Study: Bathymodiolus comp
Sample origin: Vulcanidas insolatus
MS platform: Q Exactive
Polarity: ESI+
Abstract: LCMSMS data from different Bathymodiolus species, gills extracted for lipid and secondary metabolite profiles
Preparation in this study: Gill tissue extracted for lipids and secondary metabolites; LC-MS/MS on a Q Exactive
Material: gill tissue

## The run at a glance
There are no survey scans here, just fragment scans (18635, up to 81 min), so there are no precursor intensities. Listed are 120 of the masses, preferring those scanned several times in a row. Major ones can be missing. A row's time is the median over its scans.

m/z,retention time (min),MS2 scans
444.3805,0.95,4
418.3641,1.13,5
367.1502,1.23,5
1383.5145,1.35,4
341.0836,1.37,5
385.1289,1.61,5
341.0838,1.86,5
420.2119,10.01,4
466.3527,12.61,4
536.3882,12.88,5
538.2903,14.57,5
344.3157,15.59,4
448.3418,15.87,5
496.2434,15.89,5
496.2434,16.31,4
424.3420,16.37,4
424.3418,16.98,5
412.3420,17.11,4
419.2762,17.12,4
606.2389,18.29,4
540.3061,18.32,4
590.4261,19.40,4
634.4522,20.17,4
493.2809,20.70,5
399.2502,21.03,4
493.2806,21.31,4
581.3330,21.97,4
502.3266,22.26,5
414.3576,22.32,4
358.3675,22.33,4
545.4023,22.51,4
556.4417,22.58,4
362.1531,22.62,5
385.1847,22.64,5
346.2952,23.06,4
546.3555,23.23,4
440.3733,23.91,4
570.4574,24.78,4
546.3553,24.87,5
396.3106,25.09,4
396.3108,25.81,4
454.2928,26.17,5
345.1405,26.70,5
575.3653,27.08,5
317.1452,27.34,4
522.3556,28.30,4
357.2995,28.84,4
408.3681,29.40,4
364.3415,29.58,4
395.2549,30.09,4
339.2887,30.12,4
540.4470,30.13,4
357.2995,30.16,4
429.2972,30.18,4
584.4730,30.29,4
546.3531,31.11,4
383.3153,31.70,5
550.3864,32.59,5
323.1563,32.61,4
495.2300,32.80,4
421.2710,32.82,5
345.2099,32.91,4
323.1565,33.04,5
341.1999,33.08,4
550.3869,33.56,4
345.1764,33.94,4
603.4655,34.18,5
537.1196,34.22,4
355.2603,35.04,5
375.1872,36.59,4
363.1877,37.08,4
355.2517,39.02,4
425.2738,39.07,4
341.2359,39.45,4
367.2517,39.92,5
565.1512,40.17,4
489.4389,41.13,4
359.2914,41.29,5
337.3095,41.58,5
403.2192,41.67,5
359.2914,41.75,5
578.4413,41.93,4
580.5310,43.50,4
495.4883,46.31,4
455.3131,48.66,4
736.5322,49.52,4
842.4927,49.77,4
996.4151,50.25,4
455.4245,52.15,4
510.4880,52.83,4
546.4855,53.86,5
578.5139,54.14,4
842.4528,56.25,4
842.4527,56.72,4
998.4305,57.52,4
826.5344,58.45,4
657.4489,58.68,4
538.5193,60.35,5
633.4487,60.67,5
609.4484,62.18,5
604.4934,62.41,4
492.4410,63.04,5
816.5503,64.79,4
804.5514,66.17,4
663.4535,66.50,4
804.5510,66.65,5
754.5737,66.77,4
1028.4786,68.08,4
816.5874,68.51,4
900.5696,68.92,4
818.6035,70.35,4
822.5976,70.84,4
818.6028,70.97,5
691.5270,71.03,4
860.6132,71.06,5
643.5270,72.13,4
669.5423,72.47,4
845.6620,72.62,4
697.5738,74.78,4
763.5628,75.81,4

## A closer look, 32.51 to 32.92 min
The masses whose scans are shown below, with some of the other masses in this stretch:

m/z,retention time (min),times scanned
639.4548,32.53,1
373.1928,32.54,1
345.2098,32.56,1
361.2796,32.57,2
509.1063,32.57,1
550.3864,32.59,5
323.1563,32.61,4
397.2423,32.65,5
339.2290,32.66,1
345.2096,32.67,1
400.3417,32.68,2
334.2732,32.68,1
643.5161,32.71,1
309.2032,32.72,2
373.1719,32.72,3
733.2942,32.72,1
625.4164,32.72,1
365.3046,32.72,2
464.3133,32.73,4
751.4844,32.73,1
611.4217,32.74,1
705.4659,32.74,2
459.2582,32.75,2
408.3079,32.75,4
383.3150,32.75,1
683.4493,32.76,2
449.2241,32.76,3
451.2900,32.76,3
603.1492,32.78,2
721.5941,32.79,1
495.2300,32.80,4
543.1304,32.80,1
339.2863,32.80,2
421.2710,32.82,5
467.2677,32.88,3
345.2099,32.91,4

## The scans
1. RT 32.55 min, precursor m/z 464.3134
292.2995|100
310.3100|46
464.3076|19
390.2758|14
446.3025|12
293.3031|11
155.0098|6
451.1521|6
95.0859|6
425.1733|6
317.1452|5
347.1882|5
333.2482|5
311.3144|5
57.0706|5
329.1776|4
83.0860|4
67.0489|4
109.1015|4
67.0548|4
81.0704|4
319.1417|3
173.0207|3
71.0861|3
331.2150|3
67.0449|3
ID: Ion formula C23H47NO6P+; adduct and structure open.

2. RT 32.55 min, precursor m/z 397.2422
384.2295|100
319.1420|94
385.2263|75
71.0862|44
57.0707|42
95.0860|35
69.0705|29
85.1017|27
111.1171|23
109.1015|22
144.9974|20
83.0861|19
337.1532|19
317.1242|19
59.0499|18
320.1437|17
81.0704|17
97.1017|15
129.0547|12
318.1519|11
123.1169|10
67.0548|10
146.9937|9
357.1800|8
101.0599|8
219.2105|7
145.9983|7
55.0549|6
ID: Low-mass fragments fit 129.0547 C6H9O3+, 123.1169 C9H15+, 111.1171 C8H15+, 109.1015 C8H13+, 101.0599 C5H9O2+, 97.1017 C7H13+, 95.0860 C7H11+, 85.1017 C6H13+, 83.0861 C6H11+, 81.0704 C6H9+, 71.0862 C5H11+, 69.0705 C5H9+, 67.0548 C5H7+, 55.0549 C4H7+. No confident formula. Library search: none.

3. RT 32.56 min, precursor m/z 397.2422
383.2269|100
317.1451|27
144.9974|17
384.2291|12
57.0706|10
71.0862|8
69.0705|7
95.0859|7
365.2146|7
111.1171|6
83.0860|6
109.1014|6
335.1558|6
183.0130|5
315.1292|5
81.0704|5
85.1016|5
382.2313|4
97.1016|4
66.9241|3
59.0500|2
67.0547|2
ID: Low-mass fragments fit 111.1171 C8H15+, 109.1014 C8H13+, 95.0859 C7H11+, 83.0860 C6H11+, 71.0862 C5H11+, 69.0705 C5H9+. No confident formula. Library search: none.

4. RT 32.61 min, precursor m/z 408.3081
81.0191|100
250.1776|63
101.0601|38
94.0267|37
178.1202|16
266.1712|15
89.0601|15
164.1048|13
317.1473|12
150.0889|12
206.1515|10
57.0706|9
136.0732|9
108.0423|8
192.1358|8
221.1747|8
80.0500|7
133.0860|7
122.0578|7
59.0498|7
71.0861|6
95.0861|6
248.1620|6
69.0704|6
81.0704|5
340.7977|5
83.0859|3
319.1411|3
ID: Low-mass fragments fit 133.0860 C6H13O3+, 101.0601 C5H9O2+, 95.0861 C7H11+, 89.0601 C4H9O2+, 81.0704 C6H9+, 80.0500 C5H6N+, 71.0861 C5H11+, 69.0704 C5H9+, 59.0498 C3H7O+, 57.0706 C4H9+. No confident formula. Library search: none.

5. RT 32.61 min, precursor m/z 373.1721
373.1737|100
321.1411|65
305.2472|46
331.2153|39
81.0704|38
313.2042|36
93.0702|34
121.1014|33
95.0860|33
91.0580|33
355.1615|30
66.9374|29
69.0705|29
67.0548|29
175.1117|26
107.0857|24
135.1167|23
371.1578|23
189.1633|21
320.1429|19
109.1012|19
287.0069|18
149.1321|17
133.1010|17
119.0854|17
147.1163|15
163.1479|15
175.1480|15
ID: Low-mass fragments fit 121.1014 C9H13+, 119.0854 C9H11+, 109.1012 C8H13+, 107.0857 C8H11+, 95.0860 C7H11+, 93.0702 C7H9+, 81.0704 C6H9+, 69.0705 C5H9+, 67.0548 C5H7+. No confident formula. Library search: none.

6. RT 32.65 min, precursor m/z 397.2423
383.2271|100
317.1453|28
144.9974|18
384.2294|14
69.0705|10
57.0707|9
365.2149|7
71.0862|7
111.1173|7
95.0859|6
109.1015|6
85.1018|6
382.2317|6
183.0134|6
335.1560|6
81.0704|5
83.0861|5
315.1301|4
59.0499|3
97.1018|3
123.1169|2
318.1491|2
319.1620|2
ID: Low-mass fragments fit 111.1173 C8H15+, 109.1015 C8H13+, 95.0859 C7H11+, 85.1018 C6H13+, 83.0861 C6H11+, 81.0704 C6H9+, 71.0862 C5H11+, 69.0705 C5H9+. No confident formula. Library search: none.

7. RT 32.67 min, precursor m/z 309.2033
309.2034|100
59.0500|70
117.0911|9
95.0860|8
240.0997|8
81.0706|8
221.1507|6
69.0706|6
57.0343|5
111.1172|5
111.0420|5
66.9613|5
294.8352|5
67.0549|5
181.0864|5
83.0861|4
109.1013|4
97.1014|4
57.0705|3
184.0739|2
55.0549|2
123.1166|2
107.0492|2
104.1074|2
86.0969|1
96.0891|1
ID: Ion C16H30NaO4+, likely [M+Na]+ of C16H30O4; structure open.
Fragment ions: 57.0343 C3H5O+; 59.0500 C3H7O+; 67.0549 C5H7+; 69.0706 C5H9+; 81.0706 C6H9+; 83.0861 C6H11+; 95.0860 C7H11+; 97.1014 C7H13+; 109.1013 C8H13+; 111.0420 C4H8NaO2+; 111.1172 C8H15+; 117.0911 C6H13O2+; 309.2034 precursor
Chance of each structure for C16H30O4 [M+Na]+: 3-butanoyloxydodecanoic acid, CCCCCCCCCC(CC(=O)O)OC(=O)CCC (16%); CCCCCCCCCCC(OC(=O)CCC)C(=O)O (in silico) (3%); not listed (81%)

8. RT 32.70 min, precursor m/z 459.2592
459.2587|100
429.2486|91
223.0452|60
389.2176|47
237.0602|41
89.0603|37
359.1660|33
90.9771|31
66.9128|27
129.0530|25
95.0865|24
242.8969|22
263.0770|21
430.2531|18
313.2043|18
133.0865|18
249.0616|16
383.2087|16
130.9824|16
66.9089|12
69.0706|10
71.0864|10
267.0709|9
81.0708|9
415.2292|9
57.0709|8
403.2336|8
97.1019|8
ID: Low-mass fragments fit 133.0865 C6H13O3+, 97.1019 C7H13+, 89.0603 C4H9O2+. Commonly read as 133.0865 (polyethylene glycol unit), 89.0603 (polyethylene glycol unit), though other structures fit. Formula candidates: C23H39O9+ 0.41. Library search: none.

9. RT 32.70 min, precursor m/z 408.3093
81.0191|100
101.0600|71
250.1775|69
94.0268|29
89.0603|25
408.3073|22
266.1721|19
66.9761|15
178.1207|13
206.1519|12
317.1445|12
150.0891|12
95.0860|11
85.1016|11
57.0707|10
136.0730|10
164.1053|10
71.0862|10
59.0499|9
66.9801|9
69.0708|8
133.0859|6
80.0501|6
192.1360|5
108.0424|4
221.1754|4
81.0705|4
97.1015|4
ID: Tentative composition C24H42NO4+. This ion alone may not settle the call.
Fragment ions: 57.0707 C4H9+; 59.0499 C3H7O+; 69.0708 C5H9+; 71.0862 C5H11+; 81.0705 C6H9+; 85.1016 C6H13+; 95.0860 C7H11+; 97.1015 C7H13+; 101.0600 C5H9O2+; 221.1754 C11H25O4+; 408.3073 precursor

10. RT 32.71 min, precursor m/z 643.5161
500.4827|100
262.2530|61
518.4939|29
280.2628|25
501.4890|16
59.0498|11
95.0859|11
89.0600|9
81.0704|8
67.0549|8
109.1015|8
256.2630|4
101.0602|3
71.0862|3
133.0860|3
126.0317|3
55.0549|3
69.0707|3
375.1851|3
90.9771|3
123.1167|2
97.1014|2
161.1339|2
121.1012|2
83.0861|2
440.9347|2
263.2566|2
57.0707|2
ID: Tentatively CCCCCCCCCC=CCCC=CC(O)C(COP(=O)(O)CCN)NC(=O)CCCCCCCCCCCCCCC or a related isomer (C36H71N2O5P, [M+H]+).
Fragment ions: 59.0498 C3H7O+; 67.0549 C5H7+; 81.0704 C6H9+; 95.0859 C7H11+; 109.1015 C8H13+; 262.2530 C18H32N+; 500.4827 C34H62NO+; 518.4939 C34H64NO2+
Chance of each structure for C36H71N2O5P [M+H]+: CCCCCCCCCC=CCCC=CC(O)C(COP(=O)(O)CCN)NC(=O)CCCCCCCCCCCCCCC (38%); not listed (62%)

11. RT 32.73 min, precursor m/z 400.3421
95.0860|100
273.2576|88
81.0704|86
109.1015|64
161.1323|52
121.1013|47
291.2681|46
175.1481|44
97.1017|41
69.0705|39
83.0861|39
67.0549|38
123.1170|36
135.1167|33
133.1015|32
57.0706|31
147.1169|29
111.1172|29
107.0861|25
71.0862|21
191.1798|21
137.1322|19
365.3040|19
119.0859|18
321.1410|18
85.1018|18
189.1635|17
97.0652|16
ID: A weak lead: MG 20:2, C23H42O4, [M+NH4]+.
Fragment ions: 57.0706 C4H9+; 67.0549 C5H7+; 69.0705 C5H9+; 71.0862 C5H11+; 81.0704 C6H9+; 83.0861 C6H11+; 85.1018 C6H13+; 95.0860 C7H11+; 97.0652 C6H9O+; 97.1017 C7H13+; 107.0861 C8H11+; 109.1015 C8H13+; 111.1172 C8H15+; 119.0859 C9H11+; 121.1013 C9H13+; 123.1170 C9H15+; 133.1015 C10H13+; 135.1167 C10H15+; 137.1322 C10H17+; 147.1169 C11H15+; 161.1323 C12H17+; 175.1481 C13H19+; 189.1635 C14H21+; 191.1798 C14H23+; 273.2576 C20H33+

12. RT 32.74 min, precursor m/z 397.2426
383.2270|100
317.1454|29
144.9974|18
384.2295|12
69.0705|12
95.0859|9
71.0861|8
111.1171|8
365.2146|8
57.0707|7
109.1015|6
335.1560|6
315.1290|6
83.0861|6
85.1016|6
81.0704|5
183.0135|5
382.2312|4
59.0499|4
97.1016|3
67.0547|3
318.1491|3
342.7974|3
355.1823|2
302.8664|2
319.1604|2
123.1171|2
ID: Low-mass fragments fit 111.1171 C8H15+, 109.1015 C8H13+, 95.0859 C7H11+, 85.1016 C6H13+, 83.0861 C6H11+, 81.0704 C6H9+, 71.0861 C5H11+, 69.0705 C5H9+. No confident formula. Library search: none.

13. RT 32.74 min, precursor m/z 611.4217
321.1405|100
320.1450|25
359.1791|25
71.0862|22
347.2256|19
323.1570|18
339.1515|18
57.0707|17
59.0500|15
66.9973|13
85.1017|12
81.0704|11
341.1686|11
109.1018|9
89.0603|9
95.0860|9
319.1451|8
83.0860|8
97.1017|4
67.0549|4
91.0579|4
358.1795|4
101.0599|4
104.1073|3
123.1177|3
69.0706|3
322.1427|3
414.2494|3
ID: Low-mass fragments fit 109.1018 C8H13+, 95.0860 C7H11+, 89.0603 C4H9O2+, 85.1017 C6H13+, 83.0860 C6H11+, 81.0704 C6H9+, 71.0862 C5H11+. No confident formula. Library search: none.

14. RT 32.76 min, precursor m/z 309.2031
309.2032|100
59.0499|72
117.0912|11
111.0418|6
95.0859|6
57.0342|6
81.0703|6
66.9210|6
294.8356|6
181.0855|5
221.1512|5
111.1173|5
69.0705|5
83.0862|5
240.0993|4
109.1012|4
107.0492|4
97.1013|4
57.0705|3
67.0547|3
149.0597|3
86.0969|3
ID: Ion C16H30NaO4+, likely [M+Na]+ of C16H30O4; structure open.
Fragment ions: 57.0342 C3H5O+; 57.0705 C4H9+; 59.0499 C3H7O+; 67.0547 C5H7+; 69.0705 C5H9+; 81.0703 C6H9+; 83.0862 C6H11+; 95.0859 C7H11+; 97.1013 C7H13+; 107.0492 C7H7O+; 109.1012 C8H13+; 111.0418 C4H8NaO2+; 111.1173 C8H15+; 117.0912 C6H13O2+; 221.1512 C12H22NaO2+ loss of C4H8O2; 309.2032 precursor
Chance of each structure for C16H30O4 [M+Na]+: 3-butanoyloxydodecanoic acid, CCCCCCCCCC(CC(=O)O)OC(=O)CCC (16%); CCCCCCCCCCC(OC(=O)CCC)C(=O)O (in silico) (3%); not listed (81%)

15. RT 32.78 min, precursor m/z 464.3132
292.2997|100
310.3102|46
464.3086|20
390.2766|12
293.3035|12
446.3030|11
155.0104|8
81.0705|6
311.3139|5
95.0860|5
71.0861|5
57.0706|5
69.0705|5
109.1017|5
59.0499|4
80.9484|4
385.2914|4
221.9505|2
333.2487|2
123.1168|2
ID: Ion formula C23H47NO6P+; adduct and structure open.

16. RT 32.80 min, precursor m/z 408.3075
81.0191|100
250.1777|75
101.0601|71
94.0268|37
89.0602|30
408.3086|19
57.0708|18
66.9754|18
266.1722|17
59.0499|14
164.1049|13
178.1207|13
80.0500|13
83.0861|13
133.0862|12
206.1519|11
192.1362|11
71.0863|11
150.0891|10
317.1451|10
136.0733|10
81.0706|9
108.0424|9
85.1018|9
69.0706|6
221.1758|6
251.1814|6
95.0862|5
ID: Low-mass fragments fit 133.0862 C6H13O3+, 101.0601 C5H9O2+, 95.0862 C7H11+, 89.0602 C4H9O2+, 85.1018 C6H13+, 83.0861 C6H11+, 81.0706 C6H9+, 80.0500 C5H6N+, 69.0706 C5H9+. Commonly read as 89.0602 (polyethylene glycol unit), though other structures fit. No confident formula. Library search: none.

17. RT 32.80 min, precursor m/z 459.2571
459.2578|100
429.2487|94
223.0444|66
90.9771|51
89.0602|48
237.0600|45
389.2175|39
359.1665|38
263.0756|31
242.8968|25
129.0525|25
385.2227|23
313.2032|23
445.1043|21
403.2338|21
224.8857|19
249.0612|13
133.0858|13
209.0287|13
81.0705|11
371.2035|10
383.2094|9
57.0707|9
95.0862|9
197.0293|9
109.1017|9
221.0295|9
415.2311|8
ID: Precursor loses CH2O to 429.2487. Low-mass fragments fit 109.1017 C8H13+, 95.0862 C7H11+, 89.0602 C4H9O2+, 81.0705 C6H9+. Commonly read as 89.0602 (polyethylene glycol unit), though other structures fit. No confident formula. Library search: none.

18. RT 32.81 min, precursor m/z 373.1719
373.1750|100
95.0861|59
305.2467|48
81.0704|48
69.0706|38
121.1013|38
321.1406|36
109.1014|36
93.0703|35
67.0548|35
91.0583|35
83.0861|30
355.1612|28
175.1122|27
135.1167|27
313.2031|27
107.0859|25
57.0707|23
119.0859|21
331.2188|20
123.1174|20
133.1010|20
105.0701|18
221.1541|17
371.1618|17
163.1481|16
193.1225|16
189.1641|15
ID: Low-mass fragments fit 123.1174 C9H15+, 121.1013 C9H13+, 119.0859 C9H11+, 109.1014 C8H13+, 107.0859 C8H11+, 105.0701 C8H9+, 95.0861 C7H11+, 93.0703 C7H9+, 83.0861 C6H11+, 81.0704 C6H9+, 69.0706 C5H9+, 67.0548 C5H7+. No confident formula. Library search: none.

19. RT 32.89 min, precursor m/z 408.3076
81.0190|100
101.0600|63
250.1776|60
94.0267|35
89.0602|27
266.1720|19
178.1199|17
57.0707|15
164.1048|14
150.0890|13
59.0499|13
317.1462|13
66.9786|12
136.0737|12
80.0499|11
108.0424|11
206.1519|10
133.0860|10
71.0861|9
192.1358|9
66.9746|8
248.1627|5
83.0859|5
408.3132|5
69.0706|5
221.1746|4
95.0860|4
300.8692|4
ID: Low-mass fragments fit 133.0860 C6H13O3+, 101.0600 C5H9O2+, 89.0602 C4H9O2+, 83.0859 C6H11+, 80.0499 C5H6N+, 71.0861 C5H11+. Commonly read as 89.0602 (polyethylene glycol unit), though other structures fit. No confident formula. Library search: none.

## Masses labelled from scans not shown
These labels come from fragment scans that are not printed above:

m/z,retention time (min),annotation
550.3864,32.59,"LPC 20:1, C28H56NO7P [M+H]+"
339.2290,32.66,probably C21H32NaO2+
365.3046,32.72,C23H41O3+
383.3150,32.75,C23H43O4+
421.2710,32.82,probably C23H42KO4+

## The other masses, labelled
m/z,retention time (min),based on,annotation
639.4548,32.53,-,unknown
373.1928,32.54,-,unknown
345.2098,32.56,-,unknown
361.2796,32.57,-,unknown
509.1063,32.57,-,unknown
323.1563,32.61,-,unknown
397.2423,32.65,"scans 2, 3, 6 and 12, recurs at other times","unknown (perhaps background, or a peak's tail)"
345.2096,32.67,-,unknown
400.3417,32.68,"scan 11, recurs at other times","tentatively MG 20:2, C23H42O4 [M+NH4]+ (perhaps background, or a peak's tail)"
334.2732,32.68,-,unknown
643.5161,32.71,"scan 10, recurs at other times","tentatively CCCCCCCCCC=CCCC=CC(O)C(COP(=O)(O)CCN)NC(=O)CCCCCCCCCCCCCCC or an isomer, C36H71N2O5P [M+H]+ (perhaps background, or a peak's tail)"
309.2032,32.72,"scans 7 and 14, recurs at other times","probably C16H30O4 [M+Na]+ (perhaps background, or a peak's tail)"
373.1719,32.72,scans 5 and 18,unknown
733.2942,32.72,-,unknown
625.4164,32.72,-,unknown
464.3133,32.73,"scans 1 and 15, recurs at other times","probably C23H47NO6P+ (perhaps background, or a peak's tail)"
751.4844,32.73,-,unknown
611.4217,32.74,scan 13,unknown
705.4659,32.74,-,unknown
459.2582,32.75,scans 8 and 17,unknown
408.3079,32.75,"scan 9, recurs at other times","tentatively C24H42NO4+ (perhaps background, or a peak's tail)"
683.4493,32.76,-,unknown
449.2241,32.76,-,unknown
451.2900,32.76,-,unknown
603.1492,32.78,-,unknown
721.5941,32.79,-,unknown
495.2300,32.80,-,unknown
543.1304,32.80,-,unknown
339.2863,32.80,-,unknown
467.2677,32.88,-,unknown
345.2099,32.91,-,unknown